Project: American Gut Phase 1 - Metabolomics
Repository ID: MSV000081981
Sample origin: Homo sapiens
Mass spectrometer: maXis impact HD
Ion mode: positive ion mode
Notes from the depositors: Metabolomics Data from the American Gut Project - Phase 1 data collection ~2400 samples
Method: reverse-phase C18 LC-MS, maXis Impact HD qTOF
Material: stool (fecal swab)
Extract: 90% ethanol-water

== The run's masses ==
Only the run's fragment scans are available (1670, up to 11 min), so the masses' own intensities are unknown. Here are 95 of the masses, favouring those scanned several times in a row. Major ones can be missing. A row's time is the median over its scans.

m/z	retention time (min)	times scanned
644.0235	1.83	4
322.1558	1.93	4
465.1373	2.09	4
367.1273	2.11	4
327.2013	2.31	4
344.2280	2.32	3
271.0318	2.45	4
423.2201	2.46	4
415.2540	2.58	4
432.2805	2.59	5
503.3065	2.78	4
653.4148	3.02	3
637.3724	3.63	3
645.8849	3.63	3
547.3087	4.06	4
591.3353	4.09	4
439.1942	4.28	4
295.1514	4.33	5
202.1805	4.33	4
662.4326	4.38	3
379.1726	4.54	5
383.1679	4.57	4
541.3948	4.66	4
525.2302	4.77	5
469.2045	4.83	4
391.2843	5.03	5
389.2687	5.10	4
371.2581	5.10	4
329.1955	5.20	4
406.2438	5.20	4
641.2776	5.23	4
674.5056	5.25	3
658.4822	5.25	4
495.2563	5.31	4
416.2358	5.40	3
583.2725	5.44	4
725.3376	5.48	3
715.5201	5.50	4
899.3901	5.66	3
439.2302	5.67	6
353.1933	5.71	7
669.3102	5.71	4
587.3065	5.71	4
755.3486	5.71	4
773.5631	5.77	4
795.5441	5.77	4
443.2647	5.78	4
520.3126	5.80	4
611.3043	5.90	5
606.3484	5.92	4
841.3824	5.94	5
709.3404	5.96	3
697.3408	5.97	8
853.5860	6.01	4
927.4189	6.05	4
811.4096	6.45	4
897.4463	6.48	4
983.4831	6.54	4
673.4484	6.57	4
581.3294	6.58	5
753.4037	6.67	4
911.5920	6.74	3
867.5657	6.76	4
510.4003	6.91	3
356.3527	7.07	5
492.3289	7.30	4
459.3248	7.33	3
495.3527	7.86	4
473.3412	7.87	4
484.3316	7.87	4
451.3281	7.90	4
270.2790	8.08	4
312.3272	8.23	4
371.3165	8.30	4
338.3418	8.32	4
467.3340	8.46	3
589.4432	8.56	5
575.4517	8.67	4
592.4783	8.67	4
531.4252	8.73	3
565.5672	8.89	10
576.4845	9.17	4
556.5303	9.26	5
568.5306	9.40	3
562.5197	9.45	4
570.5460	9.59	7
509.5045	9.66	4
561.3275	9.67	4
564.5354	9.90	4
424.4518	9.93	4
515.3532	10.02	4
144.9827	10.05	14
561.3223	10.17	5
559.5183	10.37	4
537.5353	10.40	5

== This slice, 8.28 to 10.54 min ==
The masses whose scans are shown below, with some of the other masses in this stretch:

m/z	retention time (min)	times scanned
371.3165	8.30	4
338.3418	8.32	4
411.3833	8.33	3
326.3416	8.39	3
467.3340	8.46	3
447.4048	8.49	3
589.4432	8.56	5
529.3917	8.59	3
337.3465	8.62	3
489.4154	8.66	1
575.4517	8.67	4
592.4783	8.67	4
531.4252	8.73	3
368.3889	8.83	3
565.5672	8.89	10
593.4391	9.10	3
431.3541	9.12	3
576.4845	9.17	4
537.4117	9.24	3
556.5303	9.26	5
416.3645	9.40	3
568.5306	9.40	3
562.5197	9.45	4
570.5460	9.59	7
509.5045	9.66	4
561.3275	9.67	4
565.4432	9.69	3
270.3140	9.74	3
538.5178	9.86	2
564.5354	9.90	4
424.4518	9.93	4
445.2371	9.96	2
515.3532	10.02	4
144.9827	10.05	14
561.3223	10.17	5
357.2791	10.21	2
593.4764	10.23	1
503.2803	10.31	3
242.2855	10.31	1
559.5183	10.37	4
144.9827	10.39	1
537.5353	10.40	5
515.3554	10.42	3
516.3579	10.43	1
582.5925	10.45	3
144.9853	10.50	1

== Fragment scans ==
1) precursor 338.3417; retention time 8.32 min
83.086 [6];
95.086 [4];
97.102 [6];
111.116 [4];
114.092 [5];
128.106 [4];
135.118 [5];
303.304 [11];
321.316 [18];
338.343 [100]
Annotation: C22H44NO+; most likely C22H43NO as [M+H]+. No structure assigned. (p = 0.95). Likely class: Fatty Acyls.
Peak assignments: 338.343 = C22H44NO+ precursor; 321.316 = C22H41O+ (NH3 lost); 303.304 = C22H39+ (H2O + NH3 lost); 128.106 = C7H14NO+; 114.092 = C6H12NO+; 111.116 = C8H15+; 97.102 = C7H13+; 95.086 = C7H11+; 83.086 = C6H11+

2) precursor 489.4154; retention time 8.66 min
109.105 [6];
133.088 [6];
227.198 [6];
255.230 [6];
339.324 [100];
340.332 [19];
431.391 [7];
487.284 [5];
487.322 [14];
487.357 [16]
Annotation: C28H57O6+; most likely C28H56O6 as [M+H]+. No structure assigned. (p = 0.91). Likely class: Fatty Acyls.
Ranked candidates for C28H56O6 [M+H]+: CCCCCCCCCCCCCCCCCCCC(=O)OCCOCCOCCOCCO (in silico) 0.14; CCCCCCCCC=CCCCCCCCCOCCOCCOCCOCCOCCO 0.03; not listed 0.83
Peak assignments: 339.324 = C22H43O2+ (C6H14O4 lost); 255.230 = C16H31O2+

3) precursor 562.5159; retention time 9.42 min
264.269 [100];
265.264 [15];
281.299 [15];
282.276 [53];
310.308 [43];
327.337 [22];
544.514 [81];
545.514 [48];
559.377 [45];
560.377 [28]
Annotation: Cer 18:1;O2/18:2, C36H67NO3, [M+H]+; ceramide by its class-specific fragments.
Peak assignments: 545.514 = C36H67NO2+•; 310.308 = C20H40NO+; 264.269 = C18H34N+

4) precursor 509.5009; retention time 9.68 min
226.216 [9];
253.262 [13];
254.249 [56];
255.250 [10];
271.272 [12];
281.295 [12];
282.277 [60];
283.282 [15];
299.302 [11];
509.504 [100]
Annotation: C32H65N2O2+; most likely C32H64N2O2 as [M+H]+. No structure assigned. (p = 0.93). Likely class: Fatty Acyls.
Ranked candidates for C32H64N2O2 [M+H]+: N-[2-(tetradecanoylamino)ethyl]hexadecanamide, CCCCCCCCCCCCCCCC(=O)NCCNC(=O)CCCCCCCCCCCCC 0.50; not listed 0.50
Peak assignments: 509.504 = C32H65N2O2+ precursor; 282.277 = C18H36NO+; 281.295 = C18H37N2+; 254.249 = C16H32NO+; 253.262 = C16H33N2+; 226.216 = C14H28NO+

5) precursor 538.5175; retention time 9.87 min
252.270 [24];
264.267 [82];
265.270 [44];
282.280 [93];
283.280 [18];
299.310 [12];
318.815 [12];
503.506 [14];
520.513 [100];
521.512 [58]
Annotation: The fragments point to ceramide: Cer 18:1;O2/16:0, C34H67NO3, [M+H]+.
Peak assignments: 282.280 = C18H36NO+; 264.267 = C18H34N+

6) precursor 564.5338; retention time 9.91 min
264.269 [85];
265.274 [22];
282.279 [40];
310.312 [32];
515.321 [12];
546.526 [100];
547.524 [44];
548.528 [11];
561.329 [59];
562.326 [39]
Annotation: Fragments are those of a ceramide. Mass fits Cer 18:1;O2/18:1, C36H69NO3, as [M+H]+.
Peak assignments: 546.526 = C36H68NO2+ (H2O lost); 282.279 = C18H36NO+; 264.269 = C18H34N+

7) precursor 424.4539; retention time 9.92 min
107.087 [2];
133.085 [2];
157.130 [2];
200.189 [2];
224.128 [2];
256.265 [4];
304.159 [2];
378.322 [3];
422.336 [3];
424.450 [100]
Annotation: Ion formula probably C28H58NO+. A better scan would help confirm this.

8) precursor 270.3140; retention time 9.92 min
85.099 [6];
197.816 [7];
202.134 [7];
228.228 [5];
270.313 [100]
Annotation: Composition C18H40N+; not identified further. A better scan would help confirm this.

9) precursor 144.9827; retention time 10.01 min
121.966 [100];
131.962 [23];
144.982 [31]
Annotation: Likely chromium adduct ion: CrC2H7NO3+. (p = 0.86)

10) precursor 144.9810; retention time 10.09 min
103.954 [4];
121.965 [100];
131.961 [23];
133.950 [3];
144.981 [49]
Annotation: Likely inorganic or metal-containing ion. (p = 0.80)

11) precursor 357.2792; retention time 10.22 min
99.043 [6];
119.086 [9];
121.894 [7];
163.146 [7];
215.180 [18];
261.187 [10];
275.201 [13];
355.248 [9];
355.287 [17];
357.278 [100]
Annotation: Ion formula probably C24H37O2+.

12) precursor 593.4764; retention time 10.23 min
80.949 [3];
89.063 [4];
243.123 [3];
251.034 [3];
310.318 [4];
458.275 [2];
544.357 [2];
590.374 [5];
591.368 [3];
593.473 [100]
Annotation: Ion formula probably C36H65O6+. A better scan would help confirm this.

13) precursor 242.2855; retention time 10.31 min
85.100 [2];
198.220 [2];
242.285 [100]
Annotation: Ion formula probably C16H36N+. A better scan would help confirm this. (p = 0.87).
Peak assignments: 242.285 = C16H36N+ precursor; 198.220 = C13H28N+ (C3H8 lost); 85.100 = C6H13+ (C10H23N lost)

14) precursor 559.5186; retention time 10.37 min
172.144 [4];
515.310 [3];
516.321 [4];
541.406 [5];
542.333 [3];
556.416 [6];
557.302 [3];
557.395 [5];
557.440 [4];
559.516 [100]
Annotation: Ion formula probably C34H68N2NaO2+. Another ion of the same compound would help confirm this.

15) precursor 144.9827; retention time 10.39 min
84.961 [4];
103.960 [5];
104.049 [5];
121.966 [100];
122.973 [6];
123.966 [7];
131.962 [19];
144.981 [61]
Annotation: Likely inorganic or metal-containing ion. (p = 0.80)

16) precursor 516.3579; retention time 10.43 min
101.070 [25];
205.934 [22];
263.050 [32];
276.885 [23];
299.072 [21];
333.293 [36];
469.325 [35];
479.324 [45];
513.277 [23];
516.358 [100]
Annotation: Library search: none. No formula scored well. By mass alone: 101.070 C4H9N2O+.

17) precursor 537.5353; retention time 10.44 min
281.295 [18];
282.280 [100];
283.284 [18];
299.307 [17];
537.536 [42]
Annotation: Tentatively N-[2-(hexadecanoylamino)ethyl]hexadecanamide, CCCCCCCCCCCCCCCC(=O)NCCNC(=O)CCCCCCCCCCCCCCC or a related isomer (C34H68N2O2, [M+H]+). (p = 0.68). Likely class: Fatty Acyls.
Peak assignments: 537.536 = C34H69N2O2+ precursor; 299.307 = C18H39N2O+; 282.280 = C18H36NO+; 281.295 = C18H37N2+

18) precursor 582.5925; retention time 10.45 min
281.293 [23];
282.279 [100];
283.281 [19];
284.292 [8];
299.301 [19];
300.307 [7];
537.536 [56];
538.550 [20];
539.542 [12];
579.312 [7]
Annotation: Tentatively N-[2-(hexadecanoylamino)ethyl]octadecanamide, CCCCCCCCCCCCCCCCCC(=O)NCCNC(=O)CCCCCCCCCCCCCCC or a related isomer (C36H72N2O2, [M+NH4]+). A better scan would help confirm this. (p = 0.64).
Peak assignments: 537.536 = C34H69N2O2+ (C2H7N lost); 284.292 = C18H38NO+; 282.279 = C18H36NO+; 281.293 = C18H37N2+

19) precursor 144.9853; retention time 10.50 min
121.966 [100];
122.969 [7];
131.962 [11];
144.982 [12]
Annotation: Ion formula probably C5H2N2NaS+. Some main peaks are unassigned, so the spectrum may be mixed.

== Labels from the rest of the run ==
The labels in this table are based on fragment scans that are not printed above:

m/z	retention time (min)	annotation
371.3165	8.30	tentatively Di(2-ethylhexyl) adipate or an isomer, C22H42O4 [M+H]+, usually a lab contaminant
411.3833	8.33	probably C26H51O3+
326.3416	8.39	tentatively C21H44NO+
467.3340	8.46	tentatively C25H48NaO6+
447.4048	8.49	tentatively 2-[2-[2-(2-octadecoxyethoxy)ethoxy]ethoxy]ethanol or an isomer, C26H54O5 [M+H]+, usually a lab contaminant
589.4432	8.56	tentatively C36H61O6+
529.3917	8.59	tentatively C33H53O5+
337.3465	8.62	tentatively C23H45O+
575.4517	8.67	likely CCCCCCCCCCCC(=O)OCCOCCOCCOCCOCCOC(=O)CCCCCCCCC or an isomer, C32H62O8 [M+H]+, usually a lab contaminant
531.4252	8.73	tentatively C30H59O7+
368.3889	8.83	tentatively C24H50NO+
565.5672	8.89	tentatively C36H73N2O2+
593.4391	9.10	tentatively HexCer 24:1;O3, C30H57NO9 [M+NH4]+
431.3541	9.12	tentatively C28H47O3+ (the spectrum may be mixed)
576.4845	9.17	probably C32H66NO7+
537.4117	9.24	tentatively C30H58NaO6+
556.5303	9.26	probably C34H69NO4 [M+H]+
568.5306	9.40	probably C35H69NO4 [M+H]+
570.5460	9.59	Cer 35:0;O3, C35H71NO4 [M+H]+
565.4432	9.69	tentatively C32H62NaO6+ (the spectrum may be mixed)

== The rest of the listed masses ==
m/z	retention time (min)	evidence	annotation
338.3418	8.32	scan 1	probably C22H43NO [M+H]+
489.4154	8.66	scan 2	probably C28H56O6 [M+H]+
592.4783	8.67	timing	probably [M+NH4]+ of the molecule that gives 575.4517 (C32H62O8), usually a lab contaminant
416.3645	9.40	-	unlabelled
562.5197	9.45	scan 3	Cer 18:1;O2/18:2, C36H67NO3 [M+H]+
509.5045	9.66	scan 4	probably C32H64N2O2 [M+H]+
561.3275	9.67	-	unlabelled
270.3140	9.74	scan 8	probably C18H40N+
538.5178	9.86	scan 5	Cer 18:1;O2/16:0, C34H67NO3 [M+H]+
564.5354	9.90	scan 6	Cer 18:1;O2/18:1, C36H69NO3 [M+H]+
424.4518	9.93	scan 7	tentatively C28H58NO+
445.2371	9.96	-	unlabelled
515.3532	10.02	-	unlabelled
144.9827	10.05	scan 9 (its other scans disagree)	probably a chromium adduct ion
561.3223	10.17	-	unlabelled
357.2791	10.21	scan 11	tentatively C24H37O2+
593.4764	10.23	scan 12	tentatively C36H65O6+
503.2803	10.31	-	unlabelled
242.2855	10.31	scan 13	tentatively C16H36N+
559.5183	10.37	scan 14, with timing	probably [M+Na]+ of the molecule that gives 537.5353 (tentatively N-[2-(hexadecanoylamino)ethyl]hexadecanamide or an isomer), usually a lab contaminant
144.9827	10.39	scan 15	probably an inorganic or metal-containing ion
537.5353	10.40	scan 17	tentatively N-[2-(hexadecanoylamino)ethyl]hexadecanamide or an isomer, C34H68N2O2 [M+H]+, usually a lab contaminant
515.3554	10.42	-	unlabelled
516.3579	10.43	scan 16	unlabelled
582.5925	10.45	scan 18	tentatively N-[2-(hexadecanoylamino)ethyl]octadecanamide or an isomer, C36H72N2O2 [M+NH4]+, usually a lab contaminant
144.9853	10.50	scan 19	tentatively C5H2N2NaS+ (the spectrum may be mixed)

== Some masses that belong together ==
- At 8.67 min, 2 masses probably come from one molecule, likely CCCCCCCCCCCC(=O)OCCOCCOCCOCCOCCOC(=O)CCCCCCCCC or an isomer (C32H62O8), usually a lab contaminant: 575.4517 [M+H]+ and 592.4783 [M+NH4]+.
- At 10.40 min, 2 masses probably come from one molecule, tentatively N-[2-(hexadecanoylamino)ethyl]hexadecanamide or an isomer (C34H68N2O2), usually a lab contaminant: 537.5353 [M+H]+ and 559.5183 [M+Na]+.